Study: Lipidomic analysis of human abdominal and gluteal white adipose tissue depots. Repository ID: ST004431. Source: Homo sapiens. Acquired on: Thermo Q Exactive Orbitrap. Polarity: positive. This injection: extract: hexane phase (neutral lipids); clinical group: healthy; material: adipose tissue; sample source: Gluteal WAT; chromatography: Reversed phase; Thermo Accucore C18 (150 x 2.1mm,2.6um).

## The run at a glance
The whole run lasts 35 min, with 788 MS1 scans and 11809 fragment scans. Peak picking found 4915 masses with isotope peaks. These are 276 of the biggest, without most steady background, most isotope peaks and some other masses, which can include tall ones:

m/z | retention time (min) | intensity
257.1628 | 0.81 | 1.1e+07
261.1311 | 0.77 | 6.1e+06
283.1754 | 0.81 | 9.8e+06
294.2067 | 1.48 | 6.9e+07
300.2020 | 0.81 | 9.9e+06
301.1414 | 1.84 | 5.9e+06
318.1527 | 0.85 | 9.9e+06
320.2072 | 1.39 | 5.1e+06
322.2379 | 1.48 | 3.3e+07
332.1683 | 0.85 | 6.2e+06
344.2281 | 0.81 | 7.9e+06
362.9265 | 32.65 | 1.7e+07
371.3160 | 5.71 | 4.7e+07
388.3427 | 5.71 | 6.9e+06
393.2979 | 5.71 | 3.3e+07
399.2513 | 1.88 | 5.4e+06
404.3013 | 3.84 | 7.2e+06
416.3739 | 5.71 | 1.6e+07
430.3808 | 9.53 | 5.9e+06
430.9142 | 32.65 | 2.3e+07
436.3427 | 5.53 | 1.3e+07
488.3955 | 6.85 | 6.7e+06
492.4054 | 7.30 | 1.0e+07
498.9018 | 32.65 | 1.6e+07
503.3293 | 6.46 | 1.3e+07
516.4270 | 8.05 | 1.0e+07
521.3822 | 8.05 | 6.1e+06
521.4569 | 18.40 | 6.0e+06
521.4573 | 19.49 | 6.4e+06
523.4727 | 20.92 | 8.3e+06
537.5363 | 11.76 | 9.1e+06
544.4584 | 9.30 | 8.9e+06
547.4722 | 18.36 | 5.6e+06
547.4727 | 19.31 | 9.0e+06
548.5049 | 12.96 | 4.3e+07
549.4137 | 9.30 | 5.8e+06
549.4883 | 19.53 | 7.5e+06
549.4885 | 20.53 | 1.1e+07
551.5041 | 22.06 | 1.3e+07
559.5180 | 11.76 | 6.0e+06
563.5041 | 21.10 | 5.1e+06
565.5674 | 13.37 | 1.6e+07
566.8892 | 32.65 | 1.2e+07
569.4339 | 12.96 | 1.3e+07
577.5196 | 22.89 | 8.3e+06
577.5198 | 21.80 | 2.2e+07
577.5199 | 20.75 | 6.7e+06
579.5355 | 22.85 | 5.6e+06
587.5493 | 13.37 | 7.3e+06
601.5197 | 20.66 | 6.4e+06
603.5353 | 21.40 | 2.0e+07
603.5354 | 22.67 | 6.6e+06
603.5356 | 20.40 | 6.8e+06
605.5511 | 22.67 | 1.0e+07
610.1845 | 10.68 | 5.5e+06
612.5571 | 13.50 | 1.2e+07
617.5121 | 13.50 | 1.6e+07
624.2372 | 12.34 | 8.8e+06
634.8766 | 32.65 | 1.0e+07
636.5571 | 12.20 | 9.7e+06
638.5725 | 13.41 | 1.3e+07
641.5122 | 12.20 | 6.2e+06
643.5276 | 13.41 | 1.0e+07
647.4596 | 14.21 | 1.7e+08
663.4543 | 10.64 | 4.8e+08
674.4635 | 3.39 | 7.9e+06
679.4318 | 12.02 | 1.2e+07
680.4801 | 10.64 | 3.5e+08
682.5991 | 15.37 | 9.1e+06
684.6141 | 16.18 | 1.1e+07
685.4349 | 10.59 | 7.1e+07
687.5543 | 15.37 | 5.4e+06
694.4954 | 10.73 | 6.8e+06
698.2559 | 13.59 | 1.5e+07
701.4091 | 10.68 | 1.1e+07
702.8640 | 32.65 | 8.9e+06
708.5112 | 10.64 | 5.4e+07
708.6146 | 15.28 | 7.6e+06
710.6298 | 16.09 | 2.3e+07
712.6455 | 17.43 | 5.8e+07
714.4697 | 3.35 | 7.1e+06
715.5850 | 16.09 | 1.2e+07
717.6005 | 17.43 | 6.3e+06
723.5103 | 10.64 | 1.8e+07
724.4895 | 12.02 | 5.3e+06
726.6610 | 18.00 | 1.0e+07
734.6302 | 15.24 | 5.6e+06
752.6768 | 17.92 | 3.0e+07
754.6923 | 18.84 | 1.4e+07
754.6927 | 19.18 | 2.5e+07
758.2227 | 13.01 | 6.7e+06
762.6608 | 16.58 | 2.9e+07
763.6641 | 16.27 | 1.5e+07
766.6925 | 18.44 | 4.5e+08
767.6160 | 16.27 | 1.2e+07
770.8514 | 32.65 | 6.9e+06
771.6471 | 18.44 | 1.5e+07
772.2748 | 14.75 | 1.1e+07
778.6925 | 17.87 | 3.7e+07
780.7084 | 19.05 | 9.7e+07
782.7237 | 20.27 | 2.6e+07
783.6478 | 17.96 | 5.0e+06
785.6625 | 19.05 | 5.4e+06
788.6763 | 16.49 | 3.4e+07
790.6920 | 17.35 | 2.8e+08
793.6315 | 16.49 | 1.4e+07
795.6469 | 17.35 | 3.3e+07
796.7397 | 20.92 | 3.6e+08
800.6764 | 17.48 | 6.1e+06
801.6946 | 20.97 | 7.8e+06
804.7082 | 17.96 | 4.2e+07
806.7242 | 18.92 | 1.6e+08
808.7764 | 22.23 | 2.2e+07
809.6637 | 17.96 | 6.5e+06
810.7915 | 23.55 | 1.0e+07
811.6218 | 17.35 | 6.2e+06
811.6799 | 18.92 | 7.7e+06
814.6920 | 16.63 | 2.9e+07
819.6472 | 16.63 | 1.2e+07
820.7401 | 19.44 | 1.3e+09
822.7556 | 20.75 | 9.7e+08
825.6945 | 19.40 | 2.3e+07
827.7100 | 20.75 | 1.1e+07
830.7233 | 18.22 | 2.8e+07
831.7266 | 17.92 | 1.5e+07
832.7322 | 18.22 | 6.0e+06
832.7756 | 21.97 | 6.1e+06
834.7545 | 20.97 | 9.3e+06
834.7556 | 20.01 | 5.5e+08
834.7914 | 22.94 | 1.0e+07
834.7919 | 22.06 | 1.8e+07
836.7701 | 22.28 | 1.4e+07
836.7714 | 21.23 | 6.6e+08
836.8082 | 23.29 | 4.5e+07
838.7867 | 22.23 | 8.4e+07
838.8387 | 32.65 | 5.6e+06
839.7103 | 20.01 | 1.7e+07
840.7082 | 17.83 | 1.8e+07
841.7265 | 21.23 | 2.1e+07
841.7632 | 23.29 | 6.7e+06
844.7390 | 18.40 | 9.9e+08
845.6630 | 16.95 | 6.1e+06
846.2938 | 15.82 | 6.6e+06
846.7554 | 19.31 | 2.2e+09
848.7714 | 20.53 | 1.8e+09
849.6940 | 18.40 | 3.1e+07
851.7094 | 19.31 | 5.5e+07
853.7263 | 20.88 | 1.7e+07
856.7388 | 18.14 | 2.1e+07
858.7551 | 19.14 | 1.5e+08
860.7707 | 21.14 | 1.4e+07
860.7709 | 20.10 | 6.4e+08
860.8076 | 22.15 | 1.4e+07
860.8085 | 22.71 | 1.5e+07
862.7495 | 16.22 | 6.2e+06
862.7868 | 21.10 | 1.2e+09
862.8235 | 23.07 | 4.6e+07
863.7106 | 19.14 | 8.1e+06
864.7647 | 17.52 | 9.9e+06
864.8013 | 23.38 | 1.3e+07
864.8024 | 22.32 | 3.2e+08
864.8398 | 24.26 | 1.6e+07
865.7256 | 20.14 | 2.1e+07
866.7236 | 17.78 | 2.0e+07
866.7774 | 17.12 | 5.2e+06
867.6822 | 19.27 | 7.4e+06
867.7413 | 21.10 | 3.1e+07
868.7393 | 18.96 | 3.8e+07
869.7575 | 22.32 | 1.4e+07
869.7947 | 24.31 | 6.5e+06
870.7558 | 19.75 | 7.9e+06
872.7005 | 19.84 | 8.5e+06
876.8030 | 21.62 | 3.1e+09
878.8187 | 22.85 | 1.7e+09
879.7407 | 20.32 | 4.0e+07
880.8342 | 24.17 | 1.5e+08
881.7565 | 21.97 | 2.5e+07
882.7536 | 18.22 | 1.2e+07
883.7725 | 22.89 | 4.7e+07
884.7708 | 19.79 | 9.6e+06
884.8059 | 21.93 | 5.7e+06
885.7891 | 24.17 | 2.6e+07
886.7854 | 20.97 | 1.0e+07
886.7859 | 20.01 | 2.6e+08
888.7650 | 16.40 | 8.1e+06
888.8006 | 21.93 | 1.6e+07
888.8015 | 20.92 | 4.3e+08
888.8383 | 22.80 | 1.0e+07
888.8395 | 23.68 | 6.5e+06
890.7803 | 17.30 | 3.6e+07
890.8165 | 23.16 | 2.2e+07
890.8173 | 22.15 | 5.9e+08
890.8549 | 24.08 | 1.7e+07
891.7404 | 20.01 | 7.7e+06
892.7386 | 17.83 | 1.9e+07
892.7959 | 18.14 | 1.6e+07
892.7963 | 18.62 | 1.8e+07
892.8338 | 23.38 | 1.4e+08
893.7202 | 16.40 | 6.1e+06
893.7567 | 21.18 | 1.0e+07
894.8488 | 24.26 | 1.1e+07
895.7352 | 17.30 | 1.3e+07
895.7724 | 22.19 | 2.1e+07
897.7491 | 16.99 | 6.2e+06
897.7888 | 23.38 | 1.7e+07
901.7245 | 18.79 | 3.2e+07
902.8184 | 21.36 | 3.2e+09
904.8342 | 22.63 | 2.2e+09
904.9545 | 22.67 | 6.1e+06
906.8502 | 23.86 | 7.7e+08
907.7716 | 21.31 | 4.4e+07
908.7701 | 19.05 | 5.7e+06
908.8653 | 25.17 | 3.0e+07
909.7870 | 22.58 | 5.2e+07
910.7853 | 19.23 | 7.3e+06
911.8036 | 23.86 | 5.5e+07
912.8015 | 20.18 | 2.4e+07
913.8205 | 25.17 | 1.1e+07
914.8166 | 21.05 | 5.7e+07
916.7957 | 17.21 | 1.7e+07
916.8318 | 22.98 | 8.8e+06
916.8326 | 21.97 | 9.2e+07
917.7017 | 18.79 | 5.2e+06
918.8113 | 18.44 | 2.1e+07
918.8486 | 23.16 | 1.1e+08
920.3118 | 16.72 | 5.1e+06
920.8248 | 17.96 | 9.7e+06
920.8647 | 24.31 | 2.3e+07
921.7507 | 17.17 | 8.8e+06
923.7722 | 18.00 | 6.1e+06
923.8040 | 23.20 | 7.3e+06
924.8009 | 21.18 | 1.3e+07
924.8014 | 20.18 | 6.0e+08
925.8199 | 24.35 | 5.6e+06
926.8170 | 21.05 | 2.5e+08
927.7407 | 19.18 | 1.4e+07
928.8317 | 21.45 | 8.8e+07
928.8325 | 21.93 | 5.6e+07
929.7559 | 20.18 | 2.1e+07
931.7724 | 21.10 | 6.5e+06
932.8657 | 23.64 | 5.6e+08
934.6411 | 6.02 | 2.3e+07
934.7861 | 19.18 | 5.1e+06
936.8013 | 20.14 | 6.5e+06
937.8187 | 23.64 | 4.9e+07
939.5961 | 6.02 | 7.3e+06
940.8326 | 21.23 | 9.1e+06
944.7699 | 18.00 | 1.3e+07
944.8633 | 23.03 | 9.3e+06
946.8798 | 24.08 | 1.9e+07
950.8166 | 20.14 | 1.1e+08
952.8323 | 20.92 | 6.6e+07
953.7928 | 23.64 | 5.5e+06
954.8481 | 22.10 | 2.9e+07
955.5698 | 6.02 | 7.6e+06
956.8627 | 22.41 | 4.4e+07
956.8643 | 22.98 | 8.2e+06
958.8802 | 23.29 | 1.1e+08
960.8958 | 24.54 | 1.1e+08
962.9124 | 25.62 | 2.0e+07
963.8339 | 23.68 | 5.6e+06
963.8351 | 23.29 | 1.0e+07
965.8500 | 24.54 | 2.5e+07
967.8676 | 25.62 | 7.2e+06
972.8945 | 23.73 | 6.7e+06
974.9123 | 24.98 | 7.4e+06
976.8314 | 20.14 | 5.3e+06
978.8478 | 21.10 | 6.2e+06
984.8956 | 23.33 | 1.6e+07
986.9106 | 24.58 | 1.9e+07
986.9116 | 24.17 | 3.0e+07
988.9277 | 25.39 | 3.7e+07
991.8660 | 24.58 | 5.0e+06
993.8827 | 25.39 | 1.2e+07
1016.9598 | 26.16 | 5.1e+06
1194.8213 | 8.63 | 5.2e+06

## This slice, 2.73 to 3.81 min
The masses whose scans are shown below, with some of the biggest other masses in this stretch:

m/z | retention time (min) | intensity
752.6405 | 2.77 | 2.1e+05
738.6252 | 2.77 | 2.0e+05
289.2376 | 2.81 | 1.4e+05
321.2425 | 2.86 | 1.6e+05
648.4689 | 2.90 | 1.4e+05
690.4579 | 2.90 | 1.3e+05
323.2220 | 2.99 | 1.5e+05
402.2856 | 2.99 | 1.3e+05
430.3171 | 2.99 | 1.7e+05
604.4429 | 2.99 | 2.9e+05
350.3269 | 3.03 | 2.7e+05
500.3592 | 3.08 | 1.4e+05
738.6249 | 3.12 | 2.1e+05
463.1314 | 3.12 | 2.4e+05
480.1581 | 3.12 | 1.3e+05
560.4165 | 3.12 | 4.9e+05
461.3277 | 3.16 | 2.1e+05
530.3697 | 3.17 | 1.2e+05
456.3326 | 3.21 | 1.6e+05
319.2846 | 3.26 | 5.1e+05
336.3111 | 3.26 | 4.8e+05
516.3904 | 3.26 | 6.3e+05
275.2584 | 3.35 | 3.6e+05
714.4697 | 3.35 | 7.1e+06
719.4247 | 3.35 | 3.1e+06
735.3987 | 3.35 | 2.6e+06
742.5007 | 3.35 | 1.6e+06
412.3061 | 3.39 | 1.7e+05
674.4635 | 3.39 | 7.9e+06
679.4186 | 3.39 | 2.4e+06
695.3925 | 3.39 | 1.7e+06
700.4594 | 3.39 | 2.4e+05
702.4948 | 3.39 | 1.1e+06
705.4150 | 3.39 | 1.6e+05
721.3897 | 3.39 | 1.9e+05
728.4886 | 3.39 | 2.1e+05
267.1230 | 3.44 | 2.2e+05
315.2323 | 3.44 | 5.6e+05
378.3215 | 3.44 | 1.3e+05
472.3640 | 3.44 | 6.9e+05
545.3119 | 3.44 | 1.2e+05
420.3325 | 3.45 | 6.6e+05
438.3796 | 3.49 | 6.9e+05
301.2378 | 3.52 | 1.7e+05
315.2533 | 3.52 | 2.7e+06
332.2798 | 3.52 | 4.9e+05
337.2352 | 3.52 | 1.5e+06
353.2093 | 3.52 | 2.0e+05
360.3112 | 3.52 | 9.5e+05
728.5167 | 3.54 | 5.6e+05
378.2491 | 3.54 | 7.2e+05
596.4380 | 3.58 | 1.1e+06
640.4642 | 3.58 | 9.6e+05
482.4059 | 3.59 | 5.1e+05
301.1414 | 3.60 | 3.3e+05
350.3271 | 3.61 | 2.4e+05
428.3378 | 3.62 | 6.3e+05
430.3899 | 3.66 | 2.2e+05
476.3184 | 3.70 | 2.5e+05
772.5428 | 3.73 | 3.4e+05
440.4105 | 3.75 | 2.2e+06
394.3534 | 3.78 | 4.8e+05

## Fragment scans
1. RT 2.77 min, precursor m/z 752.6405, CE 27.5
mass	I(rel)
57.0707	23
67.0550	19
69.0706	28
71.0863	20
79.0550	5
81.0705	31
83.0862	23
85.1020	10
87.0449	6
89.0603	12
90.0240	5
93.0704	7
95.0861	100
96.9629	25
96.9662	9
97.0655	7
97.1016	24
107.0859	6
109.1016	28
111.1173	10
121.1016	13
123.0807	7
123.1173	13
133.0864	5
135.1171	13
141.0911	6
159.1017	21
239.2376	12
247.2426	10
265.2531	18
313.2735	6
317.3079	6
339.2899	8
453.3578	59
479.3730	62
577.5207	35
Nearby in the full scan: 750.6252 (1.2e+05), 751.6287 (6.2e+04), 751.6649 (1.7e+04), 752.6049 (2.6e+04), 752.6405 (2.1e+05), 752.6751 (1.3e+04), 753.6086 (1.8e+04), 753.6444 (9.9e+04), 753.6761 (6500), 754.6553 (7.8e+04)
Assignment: Best ion formula, uncertain: C45H86NO7+.
Peak assignments: 57.0707 = C4H9+ | 67.0550 = C5H7+ | 69.0706 = C5H9+ | 71.0863 = C5H11+ | 79.0550 = C6H7+ | 81.0705 = C6H9+ | 83.0862 = C6H11+ | 85.1020 = C6H13+ | 87.0449 = C4H7O2+ | 93.0704 = C7H9+ | 95.0861 = C7H11+ | 97.0655 = C6H9O+ | 97.1016 = C7H13+ | 107.0859 = C8H11+ | 109.1016 = C8H13+ | 111.1173 = C8H15+ | 123.0807 = C8H11O+ | 141.0911 = C8H13O2+ | 159.1017 = C8H15O3+ | 239.2376 = C16H31O+ | 247.2426 = C18H31+ | 265.2531 = C18H33O+ | 339.2899 = C21H39O3+ | 453.3578 = C27H49O5+ | 577.5207 = C37H69O4+

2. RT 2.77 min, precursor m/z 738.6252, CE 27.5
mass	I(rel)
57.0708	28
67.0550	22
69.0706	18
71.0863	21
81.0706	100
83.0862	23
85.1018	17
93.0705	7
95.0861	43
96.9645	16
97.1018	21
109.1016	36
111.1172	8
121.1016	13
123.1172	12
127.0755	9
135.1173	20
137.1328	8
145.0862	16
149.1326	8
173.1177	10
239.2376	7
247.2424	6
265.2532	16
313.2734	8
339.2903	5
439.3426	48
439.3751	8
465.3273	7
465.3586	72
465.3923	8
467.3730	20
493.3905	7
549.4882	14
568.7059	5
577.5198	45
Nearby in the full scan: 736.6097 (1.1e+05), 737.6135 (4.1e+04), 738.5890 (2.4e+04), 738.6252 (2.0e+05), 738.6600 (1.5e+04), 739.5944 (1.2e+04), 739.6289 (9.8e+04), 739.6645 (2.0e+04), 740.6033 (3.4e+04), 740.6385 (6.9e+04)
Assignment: Best ion formula, uncertain: C44H84NO7+.
Peak assignments: 57.0708 = C4H9+ | 67.0550 = C5H7+ | 69.0706 = C5H9+ | 71.0863 = C5H11+ | 81.0706 = C6H9+ | 83.0862 = C6H11+ | 85.1018 = C6H13+ | 93.0705 = C7H9+ | 95.0861 = C7H11+ | 97.1018 = C7H13+ | 109.1016 = C8H13+ | 111.1172 = C8H15+ | 127.0755 = C7H11O2+ | 137.1328 = C10H17+ | 145.0862 = C7H13O3+ | 173.1177 = C9H17O3+ | 239.2376 = C16H31O+ | 247.2424 = C18H31+ | 265.2532 = C18H33O+ | 339.2903 = C21H39O3+ | 439.3426 = C26H47O5+ | 465.3586 = C28H49O5+ | 493.3905 = C30H53O5+ | 549.4882 = C35H65O4+ | 577.5198 = C37H69O4+

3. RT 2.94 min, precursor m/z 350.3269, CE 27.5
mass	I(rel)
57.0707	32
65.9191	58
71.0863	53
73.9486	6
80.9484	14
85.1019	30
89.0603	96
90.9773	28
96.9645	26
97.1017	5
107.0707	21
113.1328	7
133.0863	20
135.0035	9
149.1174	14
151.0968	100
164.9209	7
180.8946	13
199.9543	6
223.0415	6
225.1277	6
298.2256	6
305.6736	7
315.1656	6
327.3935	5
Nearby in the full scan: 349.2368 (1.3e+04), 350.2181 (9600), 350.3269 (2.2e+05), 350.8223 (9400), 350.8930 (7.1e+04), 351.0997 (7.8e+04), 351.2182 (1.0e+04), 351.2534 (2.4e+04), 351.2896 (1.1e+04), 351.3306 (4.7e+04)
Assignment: C19H44NO4+; most likely C19H40O4 as [M+NH4]+. No structure assigned.
Structure candidates for C19H40O4 [M+NH4]+, most likely first: 2-[2-(2-tridecoxyethoxy)ethoxy]ethanol, CCCCCCCCCCCCCOCCOCCOCCO (49%) | 2-[2-(2-tridecan-2-yloxyethoxy)ethoxy]ethanol, CCCCCCCCCCCC(C)OCCOCCOCCO (5%) | not listed (46%)
Peak assignments: 57.0707 = C4H9+ | 71.0863 = C5H11+ | 85.1019 = C6H13+ | 97.1017 = C7H13+ | 107.0707 = C4H11O3+ | 113.1328 = C8H17+ | 151.0968 = C6H15O4+

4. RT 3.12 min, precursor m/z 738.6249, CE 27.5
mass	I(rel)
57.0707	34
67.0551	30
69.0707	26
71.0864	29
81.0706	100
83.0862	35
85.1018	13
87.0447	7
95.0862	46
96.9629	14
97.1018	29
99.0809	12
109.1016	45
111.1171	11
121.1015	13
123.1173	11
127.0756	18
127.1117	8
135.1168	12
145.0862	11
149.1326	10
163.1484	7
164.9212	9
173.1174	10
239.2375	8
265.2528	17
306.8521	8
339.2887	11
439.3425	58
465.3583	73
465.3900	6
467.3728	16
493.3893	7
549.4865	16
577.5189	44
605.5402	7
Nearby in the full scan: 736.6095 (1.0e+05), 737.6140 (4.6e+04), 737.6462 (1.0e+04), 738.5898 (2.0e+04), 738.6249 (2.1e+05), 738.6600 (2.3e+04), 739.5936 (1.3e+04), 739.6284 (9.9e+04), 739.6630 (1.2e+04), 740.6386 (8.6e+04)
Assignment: Best ion formula, uncertain: C44H84NO7+.
Peak assignments: 57.0707 = C4H9+ | 67.0551 = C5H7+ | 69.0707 = C5H9+ | 71.0864 = C5H11+ | 81.0706 = C6H9+ | 83.0862 = C6H11+ | 85.1018 = C6H13+ | 87.0447 = C4H7O2+ | 95.0862 = C7H11+ | 97.1018 = C7H13+ | 99.0809 = C6H11O+ | 109.1016 = C8H13+ | 111.1171 = C8H15+ | 127.0756 = C7H11O2+ | 127.1117 = C8H15O+ | 145.0862 = C7H13O3+ | 163.1484 = C12H19+ | 173.1174 = C9H17O3+ | 239.2375 = C16H31O+ | 265.2528 = C18H33O+ | 439.3425 = C26H47O5+ | 465.3583 = C28H49O5+ | 493.3893 = C30H53O5+

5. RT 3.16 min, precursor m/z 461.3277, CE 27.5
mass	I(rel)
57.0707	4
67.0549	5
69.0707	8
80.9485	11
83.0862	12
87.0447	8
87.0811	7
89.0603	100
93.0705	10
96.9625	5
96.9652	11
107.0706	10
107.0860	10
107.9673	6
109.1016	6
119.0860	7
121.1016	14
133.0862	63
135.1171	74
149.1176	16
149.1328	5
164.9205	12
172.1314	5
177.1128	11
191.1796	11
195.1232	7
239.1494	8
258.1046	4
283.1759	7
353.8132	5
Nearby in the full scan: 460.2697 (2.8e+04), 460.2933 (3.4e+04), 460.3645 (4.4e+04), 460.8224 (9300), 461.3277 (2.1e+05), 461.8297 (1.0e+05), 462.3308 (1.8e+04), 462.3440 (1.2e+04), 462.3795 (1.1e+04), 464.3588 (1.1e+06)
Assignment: Low-mass fragments fit 133.0862 C6H13O3+, 119.0860 C9H11+, 109.1016 C8H13+, 107.0860 C8H11+, 107.0706 C4H11O3+, 93.0705 C7H9+, 89.0603 C4H9O2+, 87.0811 C5H11O+, 87.0447 C4H7O2+, 83.0862 C6H11+, 69.0707 C5H9+. Possible markers: 133.0862 (polyethylene glycol unit), 89.0603 (polyethylene glycol unit). No confident formula. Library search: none.

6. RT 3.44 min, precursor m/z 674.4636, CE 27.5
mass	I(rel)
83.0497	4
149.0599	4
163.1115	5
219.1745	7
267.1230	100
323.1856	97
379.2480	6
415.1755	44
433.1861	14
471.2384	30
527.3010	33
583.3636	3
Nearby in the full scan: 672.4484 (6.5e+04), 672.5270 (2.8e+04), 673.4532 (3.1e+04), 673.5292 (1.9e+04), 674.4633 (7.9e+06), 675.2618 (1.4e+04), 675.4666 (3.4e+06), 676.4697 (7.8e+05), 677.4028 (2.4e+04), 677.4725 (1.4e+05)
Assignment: [M+NH4]+ of C39H60O8, probably CC(C)(C)c1cc(CCC(=O)OCC(CO)(CO)COC(=O)CCc2cc(C(C)(C)C)c(O)c(C(C)(C)C)c2)cc(C(C)(C)C)c1O.
Structure candidates for C39H60O8 [M+NH4]+, most likely first: CC(C)(C)c1cc(CCC(=O)OCC(CO)(CO)COC(=O)CCc2cc(C(C)(C)C)c(O)c(C(C)(C)C)c2)cc(C(C)(C)C)c1O (77%) | not listed (23%)
Peak assignments: 149.0599 = C9H9O2+ | 163.1115 = C11H15O+ | 219.1745 = C15H23O+ (*Cc1cc(C(C)(C)C)c(O)c(C(C)(C)C)c1) | 267.1230 = C14H19O5+ | 323.1856 = C18H27O5+ | 433.1861 = C23H29O8+

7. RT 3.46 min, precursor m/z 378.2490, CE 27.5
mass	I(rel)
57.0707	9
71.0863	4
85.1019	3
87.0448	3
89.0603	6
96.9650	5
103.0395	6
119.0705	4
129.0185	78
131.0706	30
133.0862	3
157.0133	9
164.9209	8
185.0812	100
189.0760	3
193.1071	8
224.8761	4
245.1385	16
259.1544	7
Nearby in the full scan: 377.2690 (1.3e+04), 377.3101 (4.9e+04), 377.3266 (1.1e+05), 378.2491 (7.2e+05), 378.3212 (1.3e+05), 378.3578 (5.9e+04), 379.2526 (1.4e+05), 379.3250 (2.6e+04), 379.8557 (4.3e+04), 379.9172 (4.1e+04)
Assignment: [M+NH4]+ of C18H32O7, probably Tributyl citrate, CCCCOC(=O)CC(O)(CC(=O)OCCCC)C(=O)OCCCC.
Structure candidates for C18H32O7 [M+NH4]+, most likely first: Tributyl citrate, CCCCOC(=O)CC(O)(CC(=O)OCCCC)C(=O)OCCCC (71%) | tris(2-methylpropyl) 2-hydroxypropane-1,2,3-tricarboxylate, CC(C)COC(=O)CC(O)(CC(=O)OCC(C)C)C(=O)OCC(C)C (5%) | dibutyl 2-(1-butylperoxyethenyl)-2-hydroxybutanedioate, C=C(OOCCCC)C(O)(CC(=O)OCCCC)C(=O)OCCCC (3%) | not listed (21%)
Peak assignments: 57.0707 = C4H9+ (*CCCC) | 89.0603 = C4H9O2+ | 103.0395 = C4H7O3+ | 129.0185 = C5H5O4+ | 131.0706 = C6H11O3+ | 157.0133 = C6H5O5+ | 185.0812 = C9H13O4+ | 193.1071 = C8H17O5+ | 245.1385 = C12H21O5+ (*C(O)(CC(=O)OCCCC)C(=O)OCCCC) | 259.1544 = C13H23O5+

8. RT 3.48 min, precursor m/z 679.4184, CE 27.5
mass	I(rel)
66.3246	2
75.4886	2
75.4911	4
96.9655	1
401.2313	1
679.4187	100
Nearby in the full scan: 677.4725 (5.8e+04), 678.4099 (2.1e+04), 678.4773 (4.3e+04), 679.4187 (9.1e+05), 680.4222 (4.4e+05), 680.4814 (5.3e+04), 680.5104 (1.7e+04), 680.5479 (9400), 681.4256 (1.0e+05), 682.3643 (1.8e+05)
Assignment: Comes out with scan 6, and together they fit one molecule, C39H60O8, as [M+NH4]+ there and [M+Na]+ here. That would make the ion C39H60NaO8+.

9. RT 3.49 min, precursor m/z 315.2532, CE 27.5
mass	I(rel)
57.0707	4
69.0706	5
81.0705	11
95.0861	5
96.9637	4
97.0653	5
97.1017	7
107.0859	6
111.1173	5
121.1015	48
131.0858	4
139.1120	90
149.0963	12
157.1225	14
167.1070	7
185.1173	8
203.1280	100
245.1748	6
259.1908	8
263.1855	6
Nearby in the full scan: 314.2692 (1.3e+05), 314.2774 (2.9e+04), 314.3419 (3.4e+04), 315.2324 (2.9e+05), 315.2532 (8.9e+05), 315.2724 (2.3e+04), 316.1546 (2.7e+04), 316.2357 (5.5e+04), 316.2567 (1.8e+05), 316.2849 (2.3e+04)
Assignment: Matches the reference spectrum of Dibutyl sebacate. Formula C18H34O4, ion [M+H]+, structure O(CCCC)C(=O)CCCCCCCCC(=O)OCCCC.
Peak assignments: 57.0707 = C4H9+ (*CCCC) | 69.0706 = C5H9+ | 81.0705 = C6H9+ | 95.0861 = C7H11+ | 97.0653 = C6H9O+ | 97.1017 = C7H13+ | 107.0859 = C8H11+ | 111.1173 = C8H15+ | 131.0858 = C10H11+ | 139.1120 = C9H15O+ | 149.0963 = C10H13O+ | 157.1225 = C9H17O2+ (*CCCCC(=O)OCCCC) | 167.1070 = C10H15O2+ | 185.1173 = C10H17O3+ | 203.1280 = C10H19O4+ | 259.1908 = C14H27O4+ (*OC(=O)CCCCCCCCC(=O)OCCCC)

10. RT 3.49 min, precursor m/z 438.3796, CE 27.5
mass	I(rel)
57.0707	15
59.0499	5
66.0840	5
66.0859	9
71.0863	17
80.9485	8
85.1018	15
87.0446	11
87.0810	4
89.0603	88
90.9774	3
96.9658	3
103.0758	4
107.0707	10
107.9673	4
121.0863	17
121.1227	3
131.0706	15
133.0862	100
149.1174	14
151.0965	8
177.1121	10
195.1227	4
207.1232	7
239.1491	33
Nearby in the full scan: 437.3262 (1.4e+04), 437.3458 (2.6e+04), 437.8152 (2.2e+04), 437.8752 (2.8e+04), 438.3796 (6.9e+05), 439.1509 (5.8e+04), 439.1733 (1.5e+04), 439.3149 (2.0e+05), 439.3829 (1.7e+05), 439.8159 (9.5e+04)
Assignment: C23H52NO6+; most likely C23H48O6 as [M+NH4]+. No structure assigned. A better scan would help confirm this.
Structure candidates for C23H48O6 [M+NH4]+, most likely first: 2-[2-[2-[2-(2-tridecoxyethoxy)ethoxy]ethoxy]ethoxy]ethanol, CCCCCCCCCCCCCOCCOCCOCCOCCOCCO (10%) | CCCCCCCCCCCC(C)OCCOCCOCCOCCOCCO (in silico) (6%) | CCCCCCCC(CCCCC)OCCOCCOCCOCCOCCO (3%) | not listed (81%)
Peak assignments: 57.0707 = C4H9+ | 59.0499 = C3H7O+ | 71.0863 = C5H11+ | 85.1018 = C6H13+ | 87.0446 = C4H7O2+ | 87.0810 = C5H11O+ | 107.0707 = C4H11O3+ | 131.0706 = C6H11O3+ | 151.0965 = C6H15O4+ | 207.1232 = C9H19O5+ | 239.1491 = C10H23O6+

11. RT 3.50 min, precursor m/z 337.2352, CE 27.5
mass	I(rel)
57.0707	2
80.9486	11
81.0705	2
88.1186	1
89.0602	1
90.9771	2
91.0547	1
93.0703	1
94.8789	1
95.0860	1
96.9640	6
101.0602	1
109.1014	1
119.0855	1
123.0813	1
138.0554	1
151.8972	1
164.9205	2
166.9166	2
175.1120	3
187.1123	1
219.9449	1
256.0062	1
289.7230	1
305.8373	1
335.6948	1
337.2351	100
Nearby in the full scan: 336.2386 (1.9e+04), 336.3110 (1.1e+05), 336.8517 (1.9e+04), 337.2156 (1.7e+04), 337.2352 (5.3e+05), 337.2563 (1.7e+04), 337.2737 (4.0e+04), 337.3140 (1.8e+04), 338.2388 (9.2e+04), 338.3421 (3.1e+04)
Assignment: Elutes with scan 9, and together they fit one molecule, C18H34O4, as [M+H]+ there and [M+Na]+ here. So this ion is probably C18H34NaO4+.

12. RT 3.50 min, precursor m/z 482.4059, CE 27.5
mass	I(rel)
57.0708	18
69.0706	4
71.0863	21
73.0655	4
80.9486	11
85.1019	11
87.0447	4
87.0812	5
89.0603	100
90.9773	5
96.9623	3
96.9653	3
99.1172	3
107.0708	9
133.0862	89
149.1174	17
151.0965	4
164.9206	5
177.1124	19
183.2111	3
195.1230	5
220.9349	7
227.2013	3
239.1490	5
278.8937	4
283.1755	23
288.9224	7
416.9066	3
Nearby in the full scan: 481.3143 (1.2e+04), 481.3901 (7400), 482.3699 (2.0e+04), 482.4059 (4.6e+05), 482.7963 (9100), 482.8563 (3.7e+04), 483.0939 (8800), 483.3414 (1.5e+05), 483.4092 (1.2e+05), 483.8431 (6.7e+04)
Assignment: C25H56NO7+; most likely C25H52O7 as [M+NH4]+. No structure assigned. Likely class: Organooxygen compounds.
Structure candidates for C25H52O7 [M+NH4]+, most likely first: CCCCCCCCCCCCCOCCOCCOCCOCCOCCOCCO (14%) | CCCCCCCCCCCC(C)OCCOCCOCCOCCOCCOCCO (in silico) (8%) | not listed (78%)
Peak assignments: 57.0708 = C4H9+ | 71.0863 = C5H11+ | 85.1019 = C6H13+ | 87.0812 = C5H11O+ | 107.0708 = C4H11O3+ | 195.1230 = C8H19O5+ | 239.1490 = C10H23O6+ | 283.1755 = C12H27O7+

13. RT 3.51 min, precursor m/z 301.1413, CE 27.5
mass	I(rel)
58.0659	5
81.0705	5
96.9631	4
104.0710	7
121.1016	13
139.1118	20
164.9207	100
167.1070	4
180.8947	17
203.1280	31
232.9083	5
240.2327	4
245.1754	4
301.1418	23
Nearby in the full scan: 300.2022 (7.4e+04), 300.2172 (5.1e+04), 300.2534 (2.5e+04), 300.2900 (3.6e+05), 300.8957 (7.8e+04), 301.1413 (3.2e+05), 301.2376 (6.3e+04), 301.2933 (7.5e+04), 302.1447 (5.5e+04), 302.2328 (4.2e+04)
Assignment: The ion is C16H22NaO4+. Another ion of the same compound would help confirm this.

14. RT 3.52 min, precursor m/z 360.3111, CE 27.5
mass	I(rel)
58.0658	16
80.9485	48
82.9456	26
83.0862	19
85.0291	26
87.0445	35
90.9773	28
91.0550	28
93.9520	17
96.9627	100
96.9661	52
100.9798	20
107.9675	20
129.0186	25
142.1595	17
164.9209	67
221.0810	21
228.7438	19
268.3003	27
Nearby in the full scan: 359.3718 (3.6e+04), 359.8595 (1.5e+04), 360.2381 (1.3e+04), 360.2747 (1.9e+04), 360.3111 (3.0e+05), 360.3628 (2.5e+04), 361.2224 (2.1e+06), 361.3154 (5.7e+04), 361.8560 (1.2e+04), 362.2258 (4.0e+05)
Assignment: Best ion formula, uncertain: C20H42NO4+. Another ion of the same compound would help confirm this. Much of the strong signal is not assigned to this ion.

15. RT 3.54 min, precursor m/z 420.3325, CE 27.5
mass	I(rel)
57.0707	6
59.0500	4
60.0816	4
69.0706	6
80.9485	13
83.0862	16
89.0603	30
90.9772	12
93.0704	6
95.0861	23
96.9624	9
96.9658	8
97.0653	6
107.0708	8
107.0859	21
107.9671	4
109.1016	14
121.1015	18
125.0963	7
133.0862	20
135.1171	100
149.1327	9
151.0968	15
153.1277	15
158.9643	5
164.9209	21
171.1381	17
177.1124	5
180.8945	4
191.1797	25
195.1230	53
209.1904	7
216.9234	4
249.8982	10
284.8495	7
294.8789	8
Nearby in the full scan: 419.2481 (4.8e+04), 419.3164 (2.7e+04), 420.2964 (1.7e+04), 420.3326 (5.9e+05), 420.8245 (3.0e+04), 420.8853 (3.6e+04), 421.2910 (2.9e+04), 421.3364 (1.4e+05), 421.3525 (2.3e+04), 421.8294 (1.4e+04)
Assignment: Formula candidates: C22H46NO6+ 0.86. Top candidate: [M+NH4]+ of C22H42O6. If C22H46NO6+: peaks explained: 209.1904 C14H25O+, 195.1230 C8H19O5+, 191.1797 C14H23+, 171.1381 C10H19O2+, 153.1277 C10H17O+, 151.0968 C6H15O4+, 125.0963 C8H13O+, 109.1016 C8H13+, 107.0859 C8H11+, 107.0708 C4H11O3+, 97.0653 C6H9O+, 95.0861 C7H11+, 93.0704 C7H9+, 83.0862 C6H11+, 69.0706 C5H9+, 57.0707 C4H9+. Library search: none.

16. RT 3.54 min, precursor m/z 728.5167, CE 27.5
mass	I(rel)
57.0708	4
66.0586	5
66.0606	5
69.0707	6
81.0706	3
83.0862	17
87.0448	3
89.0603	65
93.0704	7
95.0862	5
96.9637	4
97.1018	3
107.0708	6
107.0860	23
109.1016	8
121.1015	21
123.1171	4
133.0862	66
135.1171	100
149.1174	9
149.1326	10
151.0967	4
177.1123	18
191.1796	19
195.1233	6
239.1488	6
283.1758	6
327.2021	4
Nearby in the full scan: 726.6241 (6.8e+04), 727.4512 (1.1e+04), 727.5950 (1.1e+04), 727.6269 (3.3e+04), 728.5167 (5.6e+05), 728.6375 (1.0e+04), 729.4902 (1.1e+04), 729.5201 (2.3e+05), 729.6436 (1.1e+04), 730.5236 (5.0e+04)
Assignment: Best ion formula, uncertain: C36H74NO13+. The call may need more than this one scan.
Structure candidates for C36H70O13 [M+NH4]+, most likely first: CCCCCCCCCC(=O)OCCOCCOCCOCCOCCOCCOCCOCCOCCOCCOC(=O)CCCCC (12%) | CCCCC(CC)C(=O)OCCOCCOCCOCCOCCOCCOCCOCCOCCOCCOC(=O)C(CC)CCCC (8%) | CCCCCCCC(=O)OCCOCCOCCOCCOCCOCCOCCOCCOCCOCCOC(=O)C(CC)CCCC (4%) | not listed (76%)
Peak assignments: 69.0707 = C5H9+ | 83.0862 = C6H11+ | 89.0603 = C4H9O2+ | 93.0704 = C7H9+ | 95.0862 = C7H11+ | 107.0708 = C4H11O3+ | 107.0860 = C8H11+ | 109.1016 = C8H13+ | 133.0862 = C6H13O3+ | 177.1123 = C8H17O4+ | 191.1796 = C14H23+ | 195.1233 = C8H19O5+ | 283.1758 = C12H27O7+ | 327.2021 = C14H31O8+

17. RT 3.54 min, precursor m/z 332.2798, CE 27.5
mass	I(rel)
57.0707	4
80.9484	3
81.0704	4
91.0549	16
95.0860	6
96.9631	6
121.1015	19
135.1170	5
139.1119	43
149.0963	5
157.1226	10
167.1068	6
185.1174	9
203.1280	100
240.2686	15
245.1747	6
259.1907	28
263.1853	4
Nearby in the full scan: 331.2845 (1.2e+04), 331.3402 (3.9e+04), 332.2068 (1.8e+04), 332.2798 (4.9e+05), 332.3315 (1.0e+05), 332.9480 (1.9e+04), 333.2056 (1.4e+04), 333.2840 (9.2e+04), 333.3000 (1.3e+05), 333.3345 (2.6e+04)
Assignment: Elutes with scan 9, and the two masses fit one molecule, C18H34O4, as [M+H]+ there and [M+NH4]+ here. [M+NH4]+ of C18H34O4, probably Dibutyl sebacate, CCCCOC(=O)CCCCCCCCC(=O)OCCCC.
Structure candidates for C18H34O4 [M+NH4]+, most likely first: Dibutyl sebacate, CCCCOC(=O)CCCCCCCCC(=O)OCCCC (75%) | 1-O-butyl 10-O-(2-methylpropyl) decanedioate, CCCCOC(=O)CCCCCCCCC(=O)OCC(C)C (3%) | not listed (22%)
Peak assignments: 91.0549 = C7H7+ | 95.0860 = C7H11+ | 139.1119 = C9H15O+ | 149.0963 = C10H13O+ | 157.1226 = C9H17O2+ (*CCCCC(=O)OCCCC) | 167.1068 = C10H15O2+ | 203.1280 = C10H19O4+ | 259.1907 = C14H27O4+ (*OC(=O)CCCCCCCCC(=O)OCCCC)

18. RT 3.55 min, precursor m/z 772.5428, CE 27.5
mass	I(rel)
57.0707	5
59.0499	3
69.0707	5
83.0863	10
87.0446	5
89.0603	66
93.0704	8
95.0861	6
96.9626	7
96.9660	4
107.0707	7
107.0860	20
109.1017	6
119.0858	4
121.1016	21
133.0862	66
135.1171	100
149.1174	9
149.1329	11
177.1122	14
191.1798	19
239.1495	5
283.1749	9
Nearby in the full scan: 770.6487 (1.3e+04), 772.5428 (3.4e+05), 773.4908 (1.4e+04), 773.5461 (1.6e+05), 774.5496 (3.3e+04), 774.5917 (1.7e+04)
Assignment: Best ion formula, uncertain: C38H78NO14+. The call may need more than this one scan.
Peak assignments: 57.0707 = C4H9+ | 69.0707 = C5H9+ | 83.0863 = C6H11+ | 87.0446 = C4H7O2+ | 89.0603 = C4H9O2+ | 93.0704 = C7H9+ | 95.0861 = C7H11+ | 107.0707 = C4H11O3+ | 107.0860 = C8H11+ | 109.1017 = C8H13+ | 133.0862 = C6H13O3+ | 177.1122 = C8H17O4+ | 191.1798 = C14H23+ | 239.1495 = C10H23O6+

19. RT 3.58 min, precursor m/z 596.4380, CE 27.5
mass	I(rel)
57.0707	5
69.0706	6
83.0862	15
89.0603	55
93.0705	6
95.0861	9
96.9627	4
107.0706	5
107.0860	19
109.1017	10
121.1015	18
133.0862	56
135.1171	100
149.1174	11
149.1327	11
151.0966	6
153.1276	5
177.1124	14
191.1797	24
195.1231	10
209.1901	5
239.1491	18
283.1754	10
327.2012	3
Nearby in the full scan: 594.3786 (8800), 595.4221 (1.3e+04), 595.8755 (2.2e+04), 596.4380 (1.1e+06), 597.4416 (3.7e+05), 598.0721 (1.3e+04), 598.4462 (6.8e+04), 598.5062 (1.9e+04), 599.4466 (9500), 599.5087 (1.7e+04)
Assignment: Best ion formula, uncertain: C30H62NO10+.
Peak assignments: 57.0707 = C4H9+ | 69.0706 = C5H9+ | 83.0862 = C6H11+ | 89.0603 = C4H9O2+ | 93.0705 = C7H9+ | 95.0861 = C7H11+ | 107.0706 = C4H11O3+ | 107.0860 = C8H11+ | 109.1017 = C8H13+ | 133.0862 = C6H13O3+ | 151.0966 = C6H15O4+ | 153.1276 = C10H17O+ | 177.1124 = C8H17O4+ | 191.1797 = C14H23+ | 195.1231 = C8H19O5+ | 209.1901 = C14H25O+ | 239.1491 = C10H23O6+ | 283.1754 = C12H27O7+

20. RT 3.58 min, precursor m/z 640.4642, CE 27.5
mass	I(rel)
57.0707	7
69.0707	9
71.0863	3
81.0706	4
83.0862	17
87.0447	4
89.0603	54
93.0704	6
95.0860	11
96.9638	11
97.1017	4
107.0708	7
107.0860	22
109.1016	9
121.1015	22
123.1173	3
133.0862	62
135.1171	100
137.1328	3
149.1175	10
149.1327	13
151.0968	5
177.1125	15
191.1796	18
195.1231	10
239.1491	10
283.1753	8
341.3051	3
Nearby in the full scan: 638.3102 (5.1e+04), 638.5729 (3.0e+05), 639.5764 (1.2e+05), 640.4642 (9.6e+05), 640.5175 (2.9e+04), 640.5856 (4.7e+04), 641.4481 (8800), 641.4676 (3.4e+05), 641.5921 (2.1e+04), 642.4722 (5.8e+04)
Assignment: Best ion formula, uncertain: C32H66NO11+. The call may need more than this one scan.
Peak assignments: 57.0707 = C4H9+ | 69.0707 = C5H9+ | 83.0862 = C6H11+ | 89.0603 = C4H9O2+ | 93.0704 = C7H9+ | 95.0860 = C7H11+ | 97.1017 = C7H13+ | 107.0708 = C4H11O3+ | 107.0860 = C8H11+ | 109.1016 = C8H13+ | 133.0862 = C6H13O3+ | 151.0968 = C6H15O4+ | 177.1125 = C8H17O4+ | 191.1796 = C14H23+ | 195.1231 = C8H19O5+ | 239.1491 = C10H23O6+

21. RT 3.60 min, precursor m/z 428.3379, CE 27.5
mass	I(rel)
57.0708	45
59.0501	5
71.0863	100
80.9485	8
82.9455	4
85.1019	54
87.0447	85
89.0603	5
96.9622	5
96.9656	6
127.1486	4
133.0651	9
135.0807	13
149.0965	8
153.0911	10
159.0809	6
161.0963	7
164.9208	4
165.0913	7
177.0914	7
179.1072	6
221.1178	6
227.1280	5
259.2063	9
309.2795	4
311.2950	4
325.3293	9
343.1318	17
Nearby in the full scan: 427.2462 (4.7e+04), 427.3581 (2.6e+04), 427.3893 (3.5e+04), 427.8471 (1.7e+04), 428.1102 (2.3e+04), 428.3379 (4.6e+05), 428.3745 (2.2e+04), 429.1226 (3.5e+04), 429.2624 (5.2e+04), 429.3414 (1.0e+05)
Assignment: C24H46NO5+; most likely C24H42O5 as [M+NH4]+. No structure assigned.
Peak assignments: 57.0708 = C4H9+ | 59.0501 = C3H7O+ | 71.0863 = C5H11+ | 85.1019 = C6H13+ | 87.0447 = C4H7O2+ | 133.0651 = C9H9O+ | 135.0807 = C9H11O+ | 149.0965 = C10H13O+ | 153.0911 = C9H13O2+ | 159.0809 = C11H11O+ | 161.0963 = C11H13O+ | 165.0913 = C10H13O2+ | 177.0914 = C11H13O2+ | 179.1072 = C11H15O2+ | 221.1178 = C13H17O3+ | 227.1280 = C12H19O4+

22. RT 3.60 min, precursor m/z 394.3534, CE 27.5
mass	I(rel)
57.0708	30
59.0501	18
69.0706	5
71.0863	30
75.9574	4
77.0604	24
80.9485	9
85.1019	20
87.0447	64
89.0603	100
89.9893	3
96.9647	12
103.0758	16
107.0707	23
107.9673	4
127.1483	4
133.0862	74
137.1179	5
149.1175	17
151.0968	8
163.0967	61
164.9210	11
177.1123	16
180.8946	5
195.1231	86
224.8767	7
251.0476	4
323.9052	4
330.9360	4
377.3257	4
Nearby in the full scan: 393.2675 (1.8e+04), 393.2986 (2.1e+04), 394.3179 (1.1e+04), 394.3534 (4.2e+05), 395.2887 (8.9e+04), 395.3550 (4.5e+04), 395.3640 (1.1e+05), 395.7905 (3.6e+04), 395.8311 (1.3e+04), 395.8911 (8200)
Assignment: Best ion formula, uncertain: C21H48NO5+.
Structure candidates for C21H44O5 [M+NH4]+, most likely first: 2-[2-[2-(2-tridecoxyethoxy)ethoxy]ethoxy]ethanol, CCCCCCCCCCCCCOCCOCCOCCOCCO (26%) | not listed (74%)
Peak assignments: 57.0708 = C4H9+ | 59.0501 = C3H7O+ | 69.0706 = C5H9+ | 71.0863 = C5H11+ | 77.0604 = C3H9O2+ | 85.1019 = C6H13+ | 87.0447 = C4H7O2+ | 103.0758 = C5H11O2+ | 107.0707 = C4H11O3+ | 151.0968 = C6H15O4+ | 163.0967 = C7H15O4+ | 195.1231 = C8H19O5+

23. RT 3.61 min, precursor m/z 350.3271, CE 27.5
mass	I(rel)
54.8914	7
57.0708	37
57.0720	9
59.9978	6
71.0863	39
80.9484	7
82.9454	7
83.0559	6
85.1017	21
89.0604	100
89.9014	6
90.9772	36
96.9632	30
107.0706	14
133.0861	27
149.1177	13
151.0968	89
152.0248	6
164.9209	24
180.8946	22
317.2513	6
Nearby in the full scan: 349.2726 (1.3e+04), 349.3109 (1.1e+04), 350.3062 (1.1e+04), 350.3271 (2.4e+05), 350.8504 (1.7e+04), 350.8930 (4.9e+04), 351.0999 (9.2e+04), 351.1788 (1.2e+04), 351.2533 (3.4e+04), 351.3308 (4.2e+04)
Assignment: C19H44NO4+; most likely C19H40O4 as [M+NH4]+. No structure assigned.
Structure candidates for C19H40O4 [M+NH4]+, most likely first: 2-[2-(2-tridecoxyethoxy)ethoxy]ethanol, CCCCCCCCCCCCCOCCOCCOCCO (49%) | 2-[2-(2-tridecan-2-yloxyethoxy)ethoxy]ethanol, CCCCCCCCCCCC(C)OCCOCCOCCO (5%) | not listed (46%)
Peak assignments: 57.0708 = C4H9+ | 71.0863 = C5H11+ | 85.1017 = C6H13+ | 107.0706 = C4H11O3+ | 151.0968 = C6H15O4+

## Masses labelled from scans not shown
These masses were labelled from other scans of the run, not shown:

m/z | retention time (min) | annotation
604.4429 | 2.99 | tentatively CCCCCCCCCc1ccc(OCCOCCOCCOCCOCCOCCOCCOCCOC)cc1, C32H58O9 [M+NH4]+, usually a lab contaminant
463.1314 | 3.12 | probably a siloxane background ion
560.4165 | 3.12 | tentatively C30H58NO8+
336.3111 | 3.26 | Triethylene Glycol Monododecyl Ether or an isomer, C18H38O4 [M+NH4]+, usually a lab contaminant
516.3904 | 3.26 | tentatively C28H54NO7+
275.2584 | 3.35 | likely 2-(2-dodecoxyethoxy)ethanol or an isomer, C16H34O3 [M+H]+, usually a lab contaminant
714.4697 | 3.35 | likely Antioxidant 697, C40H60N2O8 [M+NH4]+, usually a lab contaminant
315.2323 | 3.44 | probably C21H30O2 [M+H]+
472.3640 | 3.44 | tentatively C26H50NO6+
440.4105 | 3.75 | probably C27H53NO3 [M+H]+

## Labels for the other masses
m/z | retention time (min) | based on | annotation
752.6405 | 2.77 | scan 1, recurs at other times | tentatively C45H86NO7+ (perhaps background, or a peak's tail)
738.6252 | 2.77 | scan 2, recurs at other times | tentatively C44H84NO7+ (perhaps background, or a peak's tail)
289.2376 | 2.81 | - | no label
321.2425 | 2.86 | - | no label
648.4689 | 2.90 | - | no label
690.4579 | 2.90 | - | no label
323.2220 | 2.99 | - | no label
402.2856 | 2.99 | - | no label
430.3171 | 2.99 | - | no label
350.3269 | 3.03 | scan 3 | probably C19H40O4 [M+NH4]+
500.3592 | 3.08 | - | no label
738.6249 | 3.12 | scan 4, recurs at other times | tentatively C44H84NO7+ (perhaps background, or a peak's tail)
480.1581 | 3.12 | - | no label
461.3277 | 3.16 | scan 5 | no label
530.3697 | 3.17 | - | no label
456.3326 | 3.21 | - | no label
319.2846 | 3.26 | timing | probably [M+H]+ of the molecule that gives 336.3111 (Triethylene Glycol Monododecyl Ether or an isomer), usually a lab contaminant
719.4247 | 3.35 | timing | probably [M+Na]+ of the molecule that gives 714.4697 (likely Antioxidant 697), usually a lab contaminant
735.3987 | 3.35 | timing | probably [M+K]+ of the molecule that gives 714.4697 (likely Antioxidant 697), usually a lab contaminant
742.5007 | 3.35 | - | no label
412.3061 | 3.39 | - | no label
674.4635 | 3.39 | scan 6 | likely CC(C)(C)c1cc(CCC(=O)OCC(CO)(CO)COC(=O)CCc2cc(C(C)(C)C)c(O)c(C(C)(C)C)c2)cc(C(C)(C)C)c1O, C39H60O8 [M+NH4]+, usually a lab contaminant
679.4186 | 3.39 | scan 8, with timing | probably [M+Na]+ of the molecule that gives 674.4635 (C39H60O8), usually a lab contaminant
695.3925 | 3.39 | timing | probably [M+K]+ of the molecule that gives 674.4635 (C39H60O8), usually a lab contaminant
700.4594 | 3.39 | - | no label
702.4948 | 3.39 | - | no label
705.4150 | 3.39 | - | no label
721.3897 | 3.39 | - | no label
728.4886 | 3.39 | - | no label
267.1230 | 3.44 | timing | probably an in-source fragment of the molecule that gives 674.4635 (C39H60O8), usually a lab contaminant
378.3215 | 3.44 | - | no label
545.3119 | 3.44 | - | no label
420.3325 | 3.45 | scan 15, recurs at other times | no label (perhaps background, or a peak's tail)
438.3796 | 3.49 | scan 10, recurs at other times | probably C23H48O6 [M+NH4]+ (perhaps background, or a peak's tail)
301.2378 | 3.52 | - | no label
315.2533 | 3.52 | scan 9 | putatively Dibutyl sebacate, C18H34O4 [M+H]+, usually a lab contaminant
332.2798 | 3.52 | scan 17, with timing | probably [M+NH4]+ of the molecule that gives 315.2533 (putatively Dibutyl sebacate), usually a lab contaminant
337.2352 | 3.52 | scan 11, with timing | probably [M+Na]+ of the molecule that gives 315.2533 (putatively Dibutyl sebacate), usually a lab contaminant
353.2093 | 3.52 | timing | probably [M+K]+ of the molecule that gives 315.2533 (putatively Dibutyl sebacate), usually a lab contaminant
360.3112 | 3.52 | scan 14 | tentatively C20H42NO4+ (the spectrum may be mixed)
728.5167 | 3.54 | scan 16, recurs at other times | tentatively C36H74NO13+ (perhaps background, or a peak's tail)
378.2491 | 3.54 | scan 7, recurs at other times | likely Tributyl citrate, C18H32O7 [M+NH4]+, usually a lab contaminant (perhaps background, or a peak's tail)
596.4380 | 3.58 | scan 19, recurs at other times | tentatively C30H62NO10+ (perhaps background, or a peak's tail)
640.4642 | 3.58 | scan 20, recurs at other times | tentatively C32H66NO11+ (perhaps background, or a peak's tail)
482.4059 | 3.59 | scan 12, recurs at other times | probably C25H52O7 [M+NH4]+ (perhaps background, or a peak's tail)
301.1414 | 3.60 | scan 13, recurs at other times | probably C16H22NaO4+ (perhaps background, or a peak's tail)
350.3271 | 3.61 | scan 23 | probably C19H40O4 [M+NH4]+
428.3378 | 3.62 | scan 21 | probably C24H42O5 [M+NH4]+
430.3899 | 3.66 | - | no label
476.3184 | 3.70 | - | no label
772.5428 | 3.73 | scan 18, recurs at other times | tentatively C38H78NO14+ (perhaps background, or a peak's tail)
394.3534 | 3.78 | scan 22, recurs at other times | tentatively C21H48NO5+ (perhaps background, or a peak's tail)

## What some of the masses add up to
- At 3.26 min, 2 masses probably come from one molecule, Triethylene Glycol Monododecyl Ether or an isomer (C18H38O4), usually a lab contaminant: 336.3111 [M+NH4]+ and 319.2846 [M+H]+.
- At 3.35 min, 3 masses probably come from one molecule, likely Antioxidant 697 (C40H60N2O8), usually a lab contaminant: 714.4697 [M+NH4]+, 719.4247 [M+Na]+ and 735.3987 [M+K]+.
- At 3.39 min, 4 masses probably come from one molecule, likely CC(C)(C)c1cc(CCC(=O)OCC(CO)(CO)COC(=O)CCc2cc(C(C)(C)C)c(O)c(C(C)(C)C)c2)cc(C(C)(C)C)c1O (C39H60O8), usually a lab contaminant: 674.4635 [M+NH4]+, 679.4186 [M+Na]+, 695.3925 [M+K]+ and 267.1230 fragment.
- At 3.52 min, 4 masses probably come from one molecule, putatively Dibutyl sebacate (C18H34O4), usually a lab contaminant: 315.2533 [M+H]+, 337.2352 [M+Na]+, 332.2798 [M+NH4]+ and 353.2093 [M+K]+.